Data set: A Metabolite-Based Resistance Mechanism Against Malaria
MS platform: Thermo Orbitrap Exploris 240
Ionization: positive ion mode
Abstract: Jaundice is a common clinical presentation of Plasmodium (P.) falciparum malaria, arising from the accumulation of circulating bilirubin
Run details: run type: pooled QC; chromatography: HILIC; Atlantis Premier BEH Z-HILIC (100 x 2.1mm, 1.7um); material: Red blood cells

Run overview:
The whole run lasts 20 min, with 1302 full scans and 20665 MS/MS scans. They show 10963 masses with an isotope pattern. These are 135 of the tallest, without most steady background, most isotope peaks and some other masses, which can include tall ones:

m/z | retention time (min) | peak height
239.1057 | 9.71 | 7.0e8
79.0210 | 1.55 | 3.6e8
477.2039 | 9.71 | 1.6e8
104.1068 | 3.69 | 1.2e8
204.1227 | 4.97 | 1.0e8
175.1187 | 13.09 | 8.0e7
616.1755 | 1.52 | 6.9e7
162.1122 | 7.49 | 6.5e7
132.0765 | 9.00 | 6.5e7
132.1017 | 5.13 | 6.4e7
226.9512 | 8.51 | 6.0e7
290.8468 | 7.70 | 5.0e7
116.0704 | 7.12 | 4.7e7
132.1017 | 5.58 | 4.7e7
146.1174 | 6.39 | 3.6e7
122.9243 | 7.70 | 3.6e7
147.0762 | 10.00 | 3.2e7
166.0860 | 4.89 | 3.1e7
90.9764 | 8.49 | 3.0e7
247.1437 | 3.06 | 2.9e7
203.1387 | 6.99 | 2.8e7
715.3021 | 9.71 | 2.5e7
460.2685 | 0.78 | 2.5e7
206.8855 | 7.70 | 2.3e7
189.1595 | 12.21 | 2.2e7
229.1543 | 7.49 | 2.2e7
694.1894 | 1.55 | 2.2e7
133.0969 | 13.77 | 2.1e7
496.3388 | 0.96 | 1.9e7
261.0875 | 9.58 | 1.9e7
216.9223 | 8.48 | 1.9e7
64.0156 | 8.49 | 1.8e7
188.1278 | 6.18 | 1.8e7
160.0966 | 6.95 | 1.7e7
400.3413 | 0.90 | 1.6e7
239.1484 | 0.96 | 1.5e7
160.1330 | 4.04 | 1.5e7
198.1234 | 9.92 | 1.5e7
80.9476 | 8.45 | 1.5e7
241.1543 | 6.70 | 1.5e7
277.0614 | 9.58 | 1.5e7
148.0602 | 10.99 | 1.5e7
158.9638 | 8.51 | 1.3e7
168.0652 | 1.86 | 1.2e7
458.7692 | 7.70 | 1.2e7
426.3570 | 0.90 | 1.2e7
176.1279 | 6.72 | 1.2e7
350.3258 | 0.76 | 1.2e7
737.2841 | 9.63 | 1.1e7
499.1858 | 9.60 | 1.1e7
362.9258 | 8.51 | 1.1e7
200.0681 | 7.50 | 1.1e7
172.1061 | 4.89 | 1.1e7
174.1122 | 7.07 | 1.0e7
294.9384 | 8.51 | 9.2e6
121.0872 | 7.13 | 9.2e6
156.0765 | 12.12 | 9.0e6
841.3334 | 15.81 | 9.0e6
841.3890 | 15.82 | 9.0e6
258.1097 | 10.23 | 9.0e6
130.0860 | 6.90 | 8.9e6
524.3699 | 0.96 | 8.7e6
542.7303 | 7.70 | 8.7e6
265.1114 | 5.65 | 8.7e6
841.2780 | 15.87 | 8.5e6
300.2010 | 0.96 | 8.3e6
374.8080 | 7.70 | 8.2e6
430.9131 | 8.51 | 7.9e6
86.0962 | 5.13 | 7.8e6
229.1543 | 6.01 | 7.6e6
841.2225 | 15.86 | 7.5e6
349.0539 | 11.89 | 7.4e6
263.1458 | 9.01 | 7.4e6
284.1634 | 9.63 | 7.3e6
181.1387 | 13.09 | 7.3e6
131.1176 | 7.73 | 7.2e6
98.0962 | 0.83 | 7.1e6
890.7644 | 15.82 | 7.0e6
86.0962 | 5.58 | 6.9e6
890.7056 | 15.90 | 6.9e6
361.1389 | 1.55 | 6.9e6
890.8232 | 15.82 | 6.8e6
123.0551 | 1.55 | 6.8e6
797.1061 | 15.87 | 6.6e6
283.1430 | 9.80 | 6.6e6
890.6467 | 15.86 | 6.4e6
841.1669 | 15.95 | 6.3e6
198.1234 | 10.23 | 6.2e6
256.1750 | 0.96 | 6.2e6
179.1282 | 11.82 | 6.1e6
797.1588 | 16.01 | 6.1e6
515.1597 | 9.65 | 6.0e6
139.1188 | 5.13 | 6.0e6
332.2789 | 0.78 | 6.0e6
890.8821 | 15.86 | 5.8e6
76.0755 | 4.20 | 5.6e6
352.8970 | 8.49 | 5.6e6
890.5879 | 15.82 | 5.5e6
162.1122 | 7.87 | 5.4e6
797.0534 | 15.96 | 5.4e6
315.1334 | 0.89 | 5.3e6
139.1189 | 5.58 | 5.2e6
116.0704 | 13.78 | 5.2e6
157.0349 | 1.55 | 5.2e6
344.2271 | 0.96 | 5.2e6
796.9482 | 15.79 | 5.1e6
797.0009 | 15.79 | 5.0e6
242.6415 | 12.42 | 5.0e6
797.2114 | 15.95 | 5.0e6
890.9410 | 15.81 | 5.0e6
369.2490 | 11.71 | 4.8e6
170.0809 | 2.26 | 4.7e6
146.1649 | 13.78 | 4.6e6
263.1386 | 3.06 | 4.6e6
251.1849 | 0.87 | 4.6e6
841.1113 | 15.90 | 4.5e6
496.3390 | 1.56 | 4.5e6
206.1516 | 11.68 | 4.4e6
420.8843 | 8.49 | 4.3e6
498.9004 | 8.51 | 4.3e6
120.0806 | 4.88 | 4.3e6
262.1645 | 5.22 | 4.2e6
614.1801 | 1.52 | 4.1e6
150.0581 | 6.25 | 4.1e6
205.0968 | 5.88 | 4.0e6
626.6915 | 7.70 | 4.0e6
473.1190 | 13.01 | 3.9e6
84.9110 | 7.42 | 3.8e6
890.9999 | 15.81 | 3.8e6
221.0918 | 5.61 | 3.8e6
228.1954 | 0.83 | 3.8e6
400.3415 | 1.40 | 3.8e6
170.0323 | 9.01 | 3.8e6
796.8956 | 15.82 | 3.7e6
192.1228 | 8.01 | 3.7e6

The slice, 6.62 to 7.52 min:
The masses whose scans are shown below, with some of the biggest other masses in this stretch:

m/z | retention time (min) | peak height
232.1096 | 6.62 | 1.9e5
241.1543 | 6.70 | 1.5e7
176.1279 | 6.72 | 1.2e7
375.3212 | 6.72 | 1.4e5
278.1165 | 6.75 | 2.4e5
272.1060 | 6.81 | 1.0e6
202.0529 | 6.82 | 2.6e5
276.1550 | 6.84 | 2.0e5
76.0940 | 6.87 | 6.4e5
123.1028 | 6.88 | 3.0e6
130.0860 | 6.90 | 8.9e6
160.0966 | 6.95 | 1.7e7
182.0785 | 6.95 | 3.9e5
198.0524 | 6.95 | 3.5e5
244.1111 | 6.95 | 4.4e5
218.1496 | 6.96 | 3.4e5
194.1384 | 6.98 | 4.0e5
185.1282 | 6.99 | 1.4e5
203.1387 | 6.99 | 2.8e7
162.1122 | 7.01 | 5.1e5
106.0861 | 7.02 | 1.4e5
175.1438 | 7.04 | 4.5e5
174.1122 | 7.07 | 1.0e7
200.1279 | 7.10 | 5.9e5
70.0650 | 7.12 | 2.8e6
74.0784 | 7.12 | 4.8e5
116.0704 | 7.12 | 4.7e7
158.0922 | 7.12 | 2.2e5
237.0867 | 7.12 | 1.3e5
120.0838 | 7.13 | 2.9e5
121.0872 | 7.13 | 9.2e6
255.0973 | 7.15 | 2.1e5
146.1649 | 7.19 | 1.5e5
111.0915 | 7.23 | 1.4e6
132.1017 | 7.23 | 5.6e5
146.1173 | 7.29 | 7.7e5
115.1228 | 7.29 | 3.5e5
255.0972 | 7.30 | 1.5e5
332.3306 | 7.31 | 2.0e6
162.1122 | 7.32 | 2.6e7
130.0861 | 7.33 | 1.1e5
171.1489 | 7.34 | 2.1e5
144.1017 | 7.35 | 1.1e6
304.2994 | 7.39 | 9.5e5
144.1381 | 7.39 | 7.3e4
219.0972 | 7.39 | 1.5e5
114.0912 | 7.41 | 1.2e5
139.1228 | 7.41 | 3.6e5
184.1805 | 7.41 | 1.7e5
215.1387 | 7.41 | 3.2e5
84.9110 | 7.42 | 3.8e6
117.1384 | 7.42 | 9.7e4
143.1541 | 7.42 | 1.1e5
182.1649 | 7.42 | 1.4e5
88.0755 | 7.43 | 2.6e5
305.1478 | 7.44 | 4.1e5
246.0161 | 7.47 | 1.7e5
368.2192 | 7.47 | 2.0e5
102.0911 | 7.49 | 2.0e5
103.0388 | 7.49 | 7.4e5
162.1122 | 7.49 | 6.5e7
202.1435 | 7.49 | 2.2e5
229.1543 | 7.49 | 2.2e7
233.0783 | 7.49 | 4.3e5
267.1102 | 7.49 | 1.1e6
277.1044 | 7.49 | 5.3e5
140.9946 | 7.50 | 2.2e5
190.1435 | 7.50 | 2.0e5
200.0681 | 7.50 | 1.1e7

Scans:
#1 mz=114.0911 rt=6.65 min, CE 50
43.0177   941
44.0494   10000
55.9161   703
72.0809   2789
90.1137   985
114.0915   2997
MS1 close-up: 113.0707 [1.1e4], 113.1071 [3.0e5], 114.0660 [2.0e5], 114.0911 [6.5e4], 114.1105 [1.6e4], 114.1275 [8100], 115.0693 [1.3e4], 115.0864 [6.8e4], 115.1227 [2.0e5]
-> C6H12NO+; most likely C6H11NO as [M+H]+. No structure assigned. Confidence 0.77. The spectrum may be mixed.
Candidates, with the chance of each:
- 1-(2,3-dimethylaziridin-1-yl)ethanone, CC(=O)N1C(C)C1C as [M+H]+: 28%
- 1-(2,2-dimethylaziridin-1-yl)ethanone, CC(=O)N1CC1(C)C as [M+H]+: 9%
- Norleucine, CCCCC(N)C(=O)O as [M+H-H2O]+: 5%
- none of these: 58%
Peak assignments:
- 43.0177: C2H3O+
- 44.0494: C2H6N+
- 72.0809: C4H10N+
- 114.0915: C6H12NO+ (precursor)

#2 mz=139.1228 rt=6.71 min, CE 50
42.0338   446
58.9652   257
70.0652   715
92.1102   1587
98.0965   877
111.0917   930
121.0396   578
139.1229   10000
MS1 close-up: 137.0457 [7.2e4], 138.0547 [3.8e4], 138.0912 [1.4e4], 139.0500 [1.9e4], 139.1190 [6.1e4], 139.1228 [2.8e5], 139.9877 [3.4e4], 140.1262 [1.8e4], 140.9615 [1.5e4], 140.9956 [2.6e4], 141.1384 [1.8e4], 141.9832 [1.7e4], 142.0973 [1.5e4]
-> Composition C8H15N2+; not identified further. Confidence 0.99.
Peak assignments:
- 42.0338: C2H4N+
- 70.0652: C4H8N+
- 98.0965: C6H12N+
- 111.0917: C6H11N2+
- 139.1229: C8H15N2+ (precursor)

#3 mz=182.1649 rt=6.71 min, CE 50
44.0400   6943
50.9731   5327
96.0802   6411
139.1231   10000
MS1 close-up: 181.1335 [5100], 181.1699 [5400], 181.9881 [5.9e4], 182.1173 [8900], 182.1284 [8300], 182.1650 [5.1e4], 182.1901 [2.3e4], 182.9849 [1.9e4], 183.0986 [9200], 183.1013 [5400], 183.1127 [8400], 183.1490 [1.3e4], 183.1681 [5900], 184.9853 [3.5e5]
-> C10H20N3+; most likely C10H19N3 as [M+H]+. No structure assigned. Confidence 0.72. The spectrum may be mixed.
Candidates for C10H19N3 [M+H]+, with the chance of each:
- CN1C=CC(N2CCNCC2)CC1 (in silico): 4%
- 7-piperazin-1-yl-3,4,5,6-tetrahydro-2H-azepine, C1CCN=C(N2CCNCC2)CC1: 3%
- 2-(5-ethyl-1,4-dimethylimidazol-2-yl)-N-methylethanamine, CCc1c(C)nc(CCNC)n1C: 3%
- none of these: 90%
Peak assignments:
- 96.0802: C6H10N+
- 139.1231: C8H15N2+

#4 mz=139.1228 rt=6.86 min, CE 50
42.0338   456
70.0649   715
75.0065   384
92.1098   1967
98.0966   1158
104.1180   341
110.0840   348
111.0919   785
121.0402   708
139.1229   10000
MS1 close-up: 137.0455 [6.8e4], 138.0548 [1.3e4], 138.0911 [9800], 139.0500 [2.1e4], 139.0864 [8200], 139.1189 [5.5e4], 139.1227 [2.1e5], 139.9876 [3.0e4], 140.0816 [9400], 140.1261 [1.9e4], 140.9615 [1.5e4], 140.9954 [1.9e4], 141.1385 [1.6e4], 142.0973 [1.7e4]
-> Composition C8H15N2+; not identified further. Confidence 1.00.
Peak assignments:
- 42.0338: C2H4N+
- 70.0649: C4H8N+
- 98.0966: C6H12N+
- 111.0919: C6H11N2+
- 139.1229: C8H15N2+ (precursor)

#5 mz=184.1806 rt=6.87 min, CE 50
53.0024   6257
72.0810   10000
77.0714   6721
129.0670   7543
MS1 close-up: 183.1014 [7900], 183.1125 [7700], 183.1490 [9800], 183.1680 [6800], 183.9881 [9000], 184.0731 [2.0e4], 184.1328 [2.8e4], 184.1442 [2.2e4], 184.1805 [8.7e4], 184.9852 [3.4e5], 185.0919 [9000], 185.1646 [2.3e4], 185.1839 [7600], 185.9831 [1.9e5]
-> Ion formula probably C10H22N3+.

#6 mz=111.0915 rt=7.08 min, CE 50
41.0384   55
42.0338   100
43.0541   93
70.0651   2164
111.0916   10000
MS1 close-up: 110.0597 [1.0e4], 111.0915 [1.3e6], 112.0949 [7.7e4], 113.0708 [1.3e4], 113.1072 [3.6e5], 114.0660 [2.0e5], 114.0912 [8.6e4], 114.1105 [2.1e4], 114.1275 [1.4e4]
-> Composition C6H11N2+; not identified further. Confidence 0.99.
Peak assignments:
- 42.0338: C2H4N+
- 43.0541: C3H7+
- 70.0651: C4H8N+
- 111.0916: C6H11N2+ (precursor)

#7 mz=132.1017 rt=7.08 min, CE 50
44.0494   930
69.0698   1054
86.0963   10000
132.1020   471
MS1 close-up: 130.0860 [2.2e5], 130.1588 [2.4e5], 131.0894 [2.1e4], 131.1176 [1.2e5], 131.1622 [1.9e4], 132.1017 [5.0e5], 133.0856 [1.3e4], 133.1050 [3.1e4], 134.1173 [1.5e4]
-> Composition C6H14NO2+; not identified further. Confidence 1.00. Likely class: Carboxylic acids and derivatives. Possibly formed in the source.
Peak assignments:
- 44.0494: C2H6N+
- 69.0698: C5H9+
- 86.0963: C5H12N+
- 132.1020: C6H14NO2+ (precursor)

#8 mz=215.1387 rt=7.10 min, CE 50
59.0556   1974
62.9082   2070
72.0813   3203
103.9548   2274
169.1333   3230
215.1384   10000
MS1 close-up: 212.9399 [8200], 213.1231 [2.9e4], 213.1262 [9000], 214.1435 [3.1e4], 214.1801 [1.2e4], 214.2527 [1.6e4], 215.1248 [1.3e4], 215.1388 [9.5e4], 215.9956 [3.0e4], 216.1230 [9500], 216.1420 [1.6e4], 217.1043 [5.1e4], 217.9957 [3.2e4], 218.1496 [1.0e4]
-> Composition C10H19N2O3+; not identified further. Confidence 0.94.
Peak assignments:
- 72.0813: C4H10N+
- 169.1333: C9H17N2O+
- 215.1384: C10H19N2O3+ (precursor)

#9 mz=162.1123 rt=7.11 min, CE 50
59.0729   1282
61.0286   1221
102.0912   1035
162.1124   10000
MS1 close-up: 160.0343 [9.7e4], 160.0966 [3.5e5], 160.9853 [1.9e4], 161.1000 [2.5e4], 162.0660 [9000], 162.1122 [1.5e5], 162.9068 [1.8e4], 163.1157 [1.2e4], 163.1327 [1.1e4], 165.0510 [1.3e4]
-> Composition C7H16NO3+; not identified further. Confidence 1.00.
Peak assignments:
- 61.0286: C2H5O2+
- 102.0912: C5H12NO+
- 162.1124: C7H16NO3+ (precursor)

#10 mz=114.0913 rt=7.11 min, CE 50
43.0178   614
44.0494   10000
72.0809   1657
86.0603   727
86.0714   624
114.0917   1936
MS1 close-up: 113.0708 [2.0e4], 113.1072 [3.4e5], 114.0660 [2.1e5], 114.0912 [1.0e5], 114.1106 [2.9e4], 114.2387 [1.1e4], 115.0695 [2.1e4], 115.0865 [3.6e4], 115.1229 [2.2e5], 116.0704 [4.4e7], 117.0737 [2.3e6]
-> Composition C6H12NO+; not identified further. Confidence 0.97.
Peak assignments:
- 43.0178: C2H3O+
- 44.0494: C2H6N+
- 72.0809: C4H10N+
- 86.0603: C4H8NO+
- 114.0917: C6H12NO+ (precursor)

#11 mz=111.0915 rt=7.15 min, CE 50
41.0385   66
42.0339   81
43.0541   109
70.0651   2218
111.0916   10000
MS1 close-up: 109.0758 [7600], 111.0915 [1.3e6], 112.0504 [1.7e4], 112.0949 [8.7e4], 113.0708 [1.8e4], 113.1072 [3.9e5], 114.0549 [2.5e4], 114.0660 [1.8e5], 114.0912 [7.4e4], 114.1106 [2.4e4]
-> Composition C6H11N2+; not identified further. Confidence 0.99.
Peak assignments:
- 43.0541: C3H7+
- 70.0651: C4H8N+
- 111.0916: C6H11N2+ (precursor)

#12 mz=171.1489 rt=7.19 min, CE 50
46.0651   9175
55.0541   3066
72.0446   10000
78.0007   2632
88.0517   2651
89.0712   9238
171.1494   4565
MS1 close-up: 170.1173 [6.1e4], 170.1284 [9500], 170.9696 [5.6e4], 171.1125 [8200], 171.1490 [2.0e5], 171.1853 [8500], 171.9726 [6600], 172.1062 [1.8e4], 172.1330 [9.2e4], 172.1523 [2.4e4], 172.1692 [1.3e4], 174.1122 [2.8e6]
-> Best structure, with high confidence: 3-Cyclohexyl-1,1-dimethylurea, CN(C)C(=O)NC1CCCCC1 (C9H18N2O, [M+H]+). Confidence 0.90. Likely class: Organic carbonic acids and derivatives.
Candidates for C9H18N2O [M+H]+, with the chance of each:
- 3-Cyclohexyl-1,1-dimethylurea, CN(C)C(=O)NC1CCCCC1: 90%
- none of these: 10%
Peak assignments:
- 46.0651: C2H8N+
- 55.0541: C4H7+
- 72.0446: C3H6NO+
- 89.0712: C3H9N2O+
- 171.1494: C9H19N2O+ (precursor)

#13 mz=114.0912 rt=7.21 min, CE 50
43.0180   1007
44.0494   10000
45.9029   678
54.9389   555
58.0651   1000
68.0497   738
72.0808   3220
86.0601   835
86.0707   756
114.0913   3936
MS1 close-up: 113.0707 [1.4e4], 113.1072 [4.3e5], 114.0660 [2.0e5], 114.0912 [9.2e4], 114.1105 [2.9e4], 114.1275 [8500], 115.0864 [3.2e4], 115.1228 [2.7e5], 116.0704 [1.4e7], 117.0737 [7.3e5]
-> Composition C6H12NO+; not identified further. Confidence 0.97.
Peak assignments:
- 43.0180: C2H3O+
- 44.0494: C2H6N+
- 58.0651: C3H8N+
- 68.0497: C4H6N+
- 72.0808: C4H10N+
- 86.0601: C4H8NO+
- 114.0913: C6H12NO+ (precursor)

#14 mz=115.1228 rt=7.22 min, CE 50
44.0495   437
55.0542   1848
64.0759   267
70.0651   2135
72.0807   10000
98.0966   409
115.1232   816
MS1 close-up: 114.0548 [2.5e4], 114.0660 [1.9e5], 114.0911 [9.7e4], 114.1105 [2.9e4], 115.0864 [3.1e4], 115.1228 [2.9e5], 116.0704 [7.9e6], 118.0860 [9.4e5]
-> C6H15N2+; most likely C6H14N2 as [M+H]+. No structure assigned. Confidence 0.74.
Candidates for C6H14N2 [M+H]+, with the chance of each:
- 2,4,5-trimethylimidazolidine, CC1NC(C)C(C)N1: 5%
- 2-methyl-1,3-diazepane, CC1NCCCCN1: 4%
- N'-ethenylbutane-1,4-diamine, C=CNCCCCN: 4%
- 2-(aziridin-1-yl)-2-methylpropan-1-amine, CC(C)(CN)N1CC1: 3%
- none of these: 84%
Peak assignments:
- 44.0495: C2H6N+
- 55.0542: C4H7+
- 70.0651: C4H8N+
- 72.0807: C4H10N+
- 98.0966: C6H12N+
- 115.1232: C6H15N2+ (precursor)

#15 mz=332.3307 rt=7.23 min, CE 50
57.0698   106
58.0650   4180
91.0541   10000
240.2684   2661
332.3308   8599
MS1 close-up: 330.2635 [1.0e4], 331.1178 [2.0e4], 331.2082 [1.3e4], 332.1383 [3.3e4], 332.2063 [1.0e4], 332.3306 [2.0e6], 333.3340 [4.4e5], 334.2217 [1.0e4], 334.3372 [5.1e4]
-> Benzyl-dimethyl-tetradecylammonium, CCCCCCCCCCCCCC[N+](C)(C)Cc1ccccc1 or a close isomer (C23H42N, [M]+). Confidence 0.97.
Peak assignments:
- 58.0650: C3H8N+
- 91.0541: C7H7+
- 240.2684: C16H34N+
- 332.3308: C23H42N+ (precursor)

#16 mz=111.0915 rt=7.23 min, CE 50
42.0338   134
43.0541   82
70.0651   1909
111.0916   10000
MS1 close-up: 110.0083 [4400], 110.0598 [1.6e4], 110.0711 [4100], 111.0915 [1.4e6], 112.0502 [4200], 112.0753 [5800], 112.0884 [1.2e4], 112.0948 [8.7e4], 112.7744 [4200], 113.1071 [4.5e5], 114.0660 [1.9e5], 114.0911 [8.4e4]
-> Composition C6H11N2+; not identified further. Confidence 0.99.
Peak assignments:
- 42.0338: C2H4N+
- 43.0541: C3H7+
- 70.0651: C4H8N+
- 111.0916: C6H11N2+ (precursor)

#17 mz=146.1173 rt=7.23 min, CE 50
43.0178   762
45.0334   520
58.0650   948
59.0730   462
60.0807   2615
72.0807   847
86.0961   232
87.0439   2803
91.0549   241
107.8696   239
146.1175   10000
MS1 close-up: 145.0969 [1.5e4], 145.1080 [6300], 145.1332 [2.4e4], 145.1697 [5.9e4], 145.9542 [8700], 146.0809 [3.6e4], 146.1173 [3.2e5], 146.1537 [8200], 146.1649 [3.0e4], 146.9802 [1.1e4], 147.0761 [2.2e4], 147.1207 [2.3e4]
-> Composition C7H16NO2+; not identified further. Confidence 1.00.
Candidates for C7H16NO2 [M]+, with the chance of each:
- 1-carboxypropan-2-yl(trimethyl)azanium, CC(CC(=O)O)[N+](C)(C)C: 26%
- 2-carboxypropyl(trimethyl)azanium, CC(C[N+](C)(C)C)C(=O)O: 5%
- Deoxycarnitine, C[N+](C)(C)CCCC(=O)O: 5%
- (2-hydroxy-3-oxobutyl)-trimethylazanium, CC(=O)C(O)C[N+](C)(C)C: 4%
- 1-acetyloxyethyl(trimethyl)azanium, CC(=O)OC(C)[N+](C)(C)C: 4%
- none of these: 56%
Peak assignments:
- 43.0178: C2H3O+
- 45.0334: C2H5O+
- 58.0650: C3H8N+
- 60.0807: C3H10N+
- 72.0807: C4H10N+
- 86.0961: C5H12N+
- 87.0439: C4H7O2+
- 146.1175: C7H16NO2+ (precursor)

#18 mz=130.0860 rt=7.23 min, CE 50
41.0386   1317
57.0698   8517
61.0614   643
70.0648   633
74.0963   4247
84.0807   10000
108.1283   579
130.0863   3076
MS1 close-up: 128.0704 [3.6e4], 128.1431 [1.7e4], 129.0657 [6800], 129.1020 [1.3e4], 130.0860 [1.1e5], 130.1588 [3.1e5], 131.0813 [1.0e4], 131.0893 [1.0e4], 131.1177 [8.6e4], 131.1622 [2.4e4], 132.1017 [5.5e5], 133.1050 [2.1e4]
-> C6H12NO2+; most likely C6H11NO2 as [M+H]+. No structure assigned. Confidence 0.96.
Candidates for C6H11NO2 [M+H]+, with the chance of each:
- Pipecolic acid, O=C(O)C1CCCCN1: 21%
- 2-imino-4-methylpentanoic acid, CC(C)CC(=N)C(=O)O: 3%
- none of these: 76%
Peak assignments:
- 41.0386: C3H5+
- 57.0698: C4H9+
- 70.0648: C4H8N+
- 74.0963: C4H12N+
- 84.0807: C5H10N+
- 130.0863: C6H12NO2+ (precursor)

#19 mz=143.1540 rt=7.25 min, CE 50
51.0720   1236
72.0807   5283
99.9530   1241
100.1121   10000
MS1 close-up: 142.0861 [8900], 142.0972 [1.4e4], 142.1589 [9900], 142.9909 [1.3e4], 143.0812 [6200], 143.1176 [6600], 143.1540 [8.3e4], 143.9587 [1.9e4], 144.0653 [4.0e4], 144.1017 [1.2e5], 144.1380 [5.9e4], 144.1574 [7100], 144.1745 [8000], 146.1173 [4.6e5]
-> Composition C8H19N2+; not identified further. Confidence 0.98.
Peak assignments:
- 72.0807: C4H10N+
- 100.1121: C6H14N+

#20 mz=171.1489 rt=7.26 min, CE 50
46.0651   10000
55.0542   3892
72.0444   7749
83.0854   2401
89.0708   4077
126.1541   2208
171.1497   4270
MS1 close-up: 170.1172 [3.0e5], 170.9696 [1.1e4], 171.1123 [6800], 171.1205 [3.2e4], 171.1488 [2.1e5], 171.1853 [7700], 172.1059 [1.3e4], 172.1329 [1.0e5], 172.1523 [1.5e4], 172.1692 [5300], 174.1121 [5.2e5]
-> Best structure, with high confidence: 3-Cyclohexyl-1,1-dimethylurea, CN(C)C(=O)NC1CCCCC1 (C9H18N2O, [M+H]+). Confidence 0.92.
Candidates for C9H18N2O [M+H]+, with the chance of each:
- 3-Cyclohexyl-1,1-dimethylurea, CN(C)C(=O)NC1CCCCC1: 92%
- none of these: 8%
Peak assignments:
- 46.0651: C2H8N+
- 55.0542: C4H7+
- 72.0444: C3H6NO+
- 83.0854: C6H11+
- 89.0708: C3H9N2O+
- 171.1497: C9H19N2O+ (precursor)

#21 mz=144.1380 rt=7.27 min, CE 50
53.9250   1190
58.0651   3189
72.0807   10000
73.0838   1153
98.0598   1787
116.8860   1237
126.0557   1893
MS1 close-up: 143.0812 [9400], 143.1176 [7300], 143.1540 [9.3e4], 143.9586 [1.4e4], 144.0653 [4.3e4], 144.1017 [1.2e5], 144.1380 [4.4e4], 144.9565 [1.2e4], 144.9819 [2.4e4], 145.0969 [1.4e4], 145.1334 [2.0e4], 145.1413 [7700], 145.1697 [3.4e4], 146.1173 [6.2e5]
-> Composition C8H18NO+; not identified further. Confidence 1.00.
Peak assignments:
- 58.0651: C3H8N+
- 72.0807: C4H10N+

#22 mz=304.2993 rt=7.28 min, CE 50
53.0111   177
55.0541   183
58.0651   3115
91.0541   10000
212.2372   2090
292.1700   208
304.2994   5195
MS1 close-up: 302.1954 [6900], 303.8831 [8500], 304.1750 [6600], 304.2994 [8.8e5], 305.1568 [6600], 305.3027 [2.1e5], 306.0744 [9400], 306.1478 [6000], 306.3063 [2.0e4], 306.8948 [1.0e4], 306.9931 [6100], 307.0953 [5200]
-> Benzododecinium, CCCCCCCCCCCC[N+](C)(C)Cc1ccccc1 or a close isomer (C21H38N, [M]+). Confidence 0.97.
Peak assignments:
- 58.0651: C3H8N+
- 91.0541: C7H7+
- 212.2372: C14H30N+
- 304.2994: C21H38N+ (precursor)

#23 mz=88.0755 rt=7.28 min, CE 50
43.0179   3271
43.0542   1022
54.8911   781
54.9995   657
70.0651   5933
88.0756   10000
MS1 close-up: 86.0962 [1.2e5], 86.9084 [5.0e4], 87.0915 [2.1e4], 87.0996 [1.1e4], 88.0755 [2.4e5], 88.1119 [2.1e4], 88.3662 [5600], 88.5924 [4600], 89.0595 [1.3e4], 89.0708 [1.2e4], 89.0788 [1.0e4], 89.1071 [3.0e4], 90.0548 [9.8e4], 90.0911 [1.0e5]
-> Composition C4H10NO+; not identified further. Confidence 1.00.
Peak assignments:
- 43.0179: C2H3O+
- 43.0542: C3H7+
- 70.0651: C4H8N+
- 88.0756: C4H10NO+ (precursor)

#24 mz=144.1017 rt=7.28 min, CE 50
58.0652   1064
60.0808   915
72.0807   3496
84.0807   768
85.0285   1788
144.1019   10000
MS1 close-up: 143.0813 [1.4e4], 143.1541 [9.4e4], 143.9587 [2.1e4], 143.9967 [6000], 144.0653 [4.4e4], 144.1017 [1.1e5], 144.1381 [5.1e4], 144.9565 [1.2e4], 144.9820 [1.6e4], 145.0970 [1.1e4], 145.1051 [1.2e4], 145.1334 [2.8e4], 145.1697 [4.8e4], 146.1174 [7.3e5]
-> Composition C7H14NO2+; not identified further. Confidence 0.99.
Peak assignments:
- 58.0652: C3H8N+
- 60.0808: C3H10N+
- 72.0807: C4H10N+
- 84.0807: C5H10N+
- 85.0285: C4H5O2+
- 144.1019: C7H14NO2+ (precursor)

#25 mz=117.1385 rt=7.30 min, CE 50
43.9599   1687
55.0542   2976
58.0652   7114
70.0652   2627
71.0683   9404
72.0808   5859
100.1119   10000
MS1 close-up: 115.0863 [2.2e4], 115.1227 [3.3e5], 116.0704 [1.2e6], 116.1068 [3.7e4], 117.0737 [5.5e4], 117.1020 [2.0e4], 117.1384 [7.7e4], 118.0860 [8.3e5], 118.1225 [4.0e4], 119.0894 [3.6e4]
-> C6H17N2+; most likely C6H16N2 as [M+H]+. No structure assigned. Confidence 0.90.
Peak assignments:
- 55.0542: C4H7+
- 58.0652: C3H8N+
- 72.0808: C4H10N+
- 100.1119: C6H14N+

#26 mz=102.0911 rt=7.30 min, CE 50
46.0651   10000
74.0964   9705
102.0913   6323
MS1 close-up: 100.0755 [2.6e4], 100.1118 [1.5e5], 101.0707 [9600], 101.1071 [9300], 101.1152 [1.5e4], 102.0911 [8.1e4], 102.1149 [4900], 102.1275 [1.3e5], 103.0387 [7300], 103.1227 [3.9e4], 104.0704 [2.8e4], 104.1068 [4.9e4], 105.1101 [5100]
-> Composition C5H12NO+; not identified further. Possibly formed in the source. Confidence 1.00.
Peak assignments:
- 46.0651: C2H8N+
- 74.0964: C4H12N+
- 102.0913: C5H12NO+ (precursor)

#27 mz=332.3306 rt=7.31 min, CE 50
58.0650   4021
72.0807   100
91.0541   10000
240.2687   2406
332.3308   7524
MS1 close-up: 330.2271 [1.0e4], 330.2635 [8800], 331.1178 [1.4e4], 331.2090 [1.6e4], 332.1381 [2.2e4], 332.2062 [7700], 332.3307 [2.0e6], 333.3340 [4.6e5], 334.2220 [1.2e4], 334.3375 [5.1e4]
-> Benzyl-dimethyl-tetradecylammonium, CCCCCCCCCCCCCC[N+](C)(C)Cc1ccccc1 or a close isomer (C23H42N, [M]+). Confidence 0.97.
Peak assignments:
- 58.0650: C3H8N+
- 91.0541: C7H7+
- 240.2687: C16H34N+
- 332.3308: C23H42N+ (precursor)

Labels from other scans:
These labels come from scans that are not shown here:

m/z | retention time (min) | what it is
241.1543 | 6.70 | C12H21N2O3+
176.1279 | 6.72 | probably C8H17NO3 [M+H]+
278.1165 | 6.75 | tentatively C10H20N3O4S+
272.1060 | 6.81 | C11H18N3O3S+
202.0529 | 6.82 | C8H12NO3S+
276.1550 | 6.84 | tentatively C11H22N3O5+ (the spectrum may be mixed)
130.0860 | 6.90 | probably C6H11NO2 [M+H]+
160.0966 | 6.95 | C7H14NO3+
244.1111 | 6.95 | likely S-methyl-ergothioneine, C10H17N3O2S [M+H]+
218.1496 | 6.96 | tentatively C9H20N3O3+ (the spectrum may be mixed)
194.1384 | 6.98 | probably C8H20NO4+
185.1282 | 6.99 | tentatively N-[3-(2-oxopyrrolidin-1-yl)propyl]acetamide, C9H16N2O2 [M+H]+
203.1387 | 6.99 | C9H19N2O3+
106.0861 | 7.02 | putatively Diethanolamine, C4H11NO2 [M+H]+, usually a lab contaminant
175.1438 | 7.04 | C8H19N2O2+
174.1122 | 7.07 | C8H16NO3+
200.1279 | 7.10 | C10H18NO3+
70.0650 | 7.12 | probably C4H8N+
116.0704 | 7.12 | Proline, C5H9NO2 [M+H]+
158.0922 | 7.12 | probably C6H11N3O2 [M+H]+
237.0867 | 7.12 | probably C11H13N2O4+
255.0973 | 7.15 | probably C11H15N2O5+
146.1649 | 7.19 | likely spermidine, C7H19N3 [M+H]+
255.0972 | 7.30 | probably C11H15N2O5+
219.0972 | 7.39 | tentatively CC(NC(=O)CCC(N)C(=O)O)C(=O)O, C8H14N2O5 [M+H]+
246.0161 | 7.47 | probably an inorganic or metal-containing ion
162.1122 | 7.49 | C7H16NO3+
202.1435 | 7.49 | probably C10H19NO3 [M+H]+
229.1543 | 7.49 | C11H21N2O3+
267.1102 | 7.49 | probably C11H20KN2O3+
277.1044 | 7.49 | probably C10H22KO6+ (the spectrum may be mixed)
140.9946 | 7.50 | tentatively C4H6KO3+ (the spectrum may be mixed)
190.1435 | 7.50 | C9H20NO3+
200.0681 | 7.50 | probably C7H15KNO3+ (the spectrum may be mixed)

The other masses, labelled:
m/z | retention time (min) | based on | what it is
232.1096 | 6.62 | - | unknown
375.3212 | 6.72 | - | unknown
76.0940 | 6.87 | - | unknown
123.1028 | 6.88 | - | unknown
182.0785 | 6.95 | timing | probably [M+Na]+ of the molecule that gives 160.0966 (C7H13NO3)
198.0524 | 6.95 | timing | probably [M+K]+ of the molecule that gives 160.0966 (C7H13NO3)
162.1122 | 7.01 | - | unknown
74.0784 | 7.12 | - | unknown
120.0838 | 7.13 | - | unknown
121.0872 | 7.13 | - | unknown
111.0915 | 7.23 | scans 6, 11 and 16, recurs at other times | C6H11N2+ (perhaps background, or a peak's tail)
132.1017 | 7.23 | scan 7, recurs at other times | C6H14NO2+ (perhaps background, or a peak's tail)
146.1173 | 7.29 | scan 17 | C7H16NO2+
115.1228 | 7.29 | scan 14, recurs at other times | probably C6H14N2 [M+H]+ (perhaps background, or a peak's tail)
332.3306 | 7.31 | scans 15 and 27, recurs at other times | Benzyl-dimethyl-tetradecylammonium or an isomer, C23H42N [M]+, usually a lab contaminant (perhaps background, or a peak's tail)
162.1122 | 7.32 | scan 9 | C7H16NO3+
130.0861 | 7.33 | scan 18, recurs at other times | probably C6H11NO2 [M+H]+ (perhaps background, or a peak's tail)
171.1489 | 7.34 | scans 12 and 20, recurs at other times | 3-Cyclohexyl-1,1-dimethylurea, C9H18N2O [M+H]+ (perhaps background, or a peak's tail)
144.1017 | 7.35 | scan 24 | C7H14NO2+
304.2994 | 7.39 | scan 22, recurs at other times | Benzododecinium or an isomer, C21H38N [M]+, usually a lab contaminant (perhaps background, or a peak's tail)
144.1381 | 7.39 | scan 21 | C8H18NO+
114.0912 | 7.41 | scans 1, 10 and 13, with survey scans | probably an isotope peak of 112.0948, and not the ion that its scan alone suggests
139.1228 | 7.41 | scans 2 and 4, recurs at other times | C8H15N2+ (perhaps background, or a peak's tail)
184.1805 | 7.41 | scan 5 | tentatively C10H22N3+
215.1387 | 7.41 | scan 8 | C10H19N2O3+
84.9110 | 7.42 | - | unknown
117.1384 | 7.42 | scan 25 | probably C6H16N2 [M+H]+
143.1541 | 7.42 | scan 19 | C8H19N2+
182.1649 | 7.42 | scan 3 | probably C10H19N3 [M+H]+ (the spectrum may be mixed)
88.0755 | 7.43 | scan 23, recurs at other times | C4H10NO+ (perhaps background, or a peak's tail)
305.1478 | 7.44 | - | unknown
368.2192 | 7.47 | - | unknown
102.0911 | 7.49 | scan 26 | C5H12NO+
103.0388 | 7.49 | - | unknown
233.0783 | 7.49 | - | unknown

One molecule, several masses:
- At 6.95 min, 3 masses probably come from one molecule, C7H13NO3: 160.0966 [M+H]+, 182.0785 [M+Na]+ and 198.0524 [M+K]+.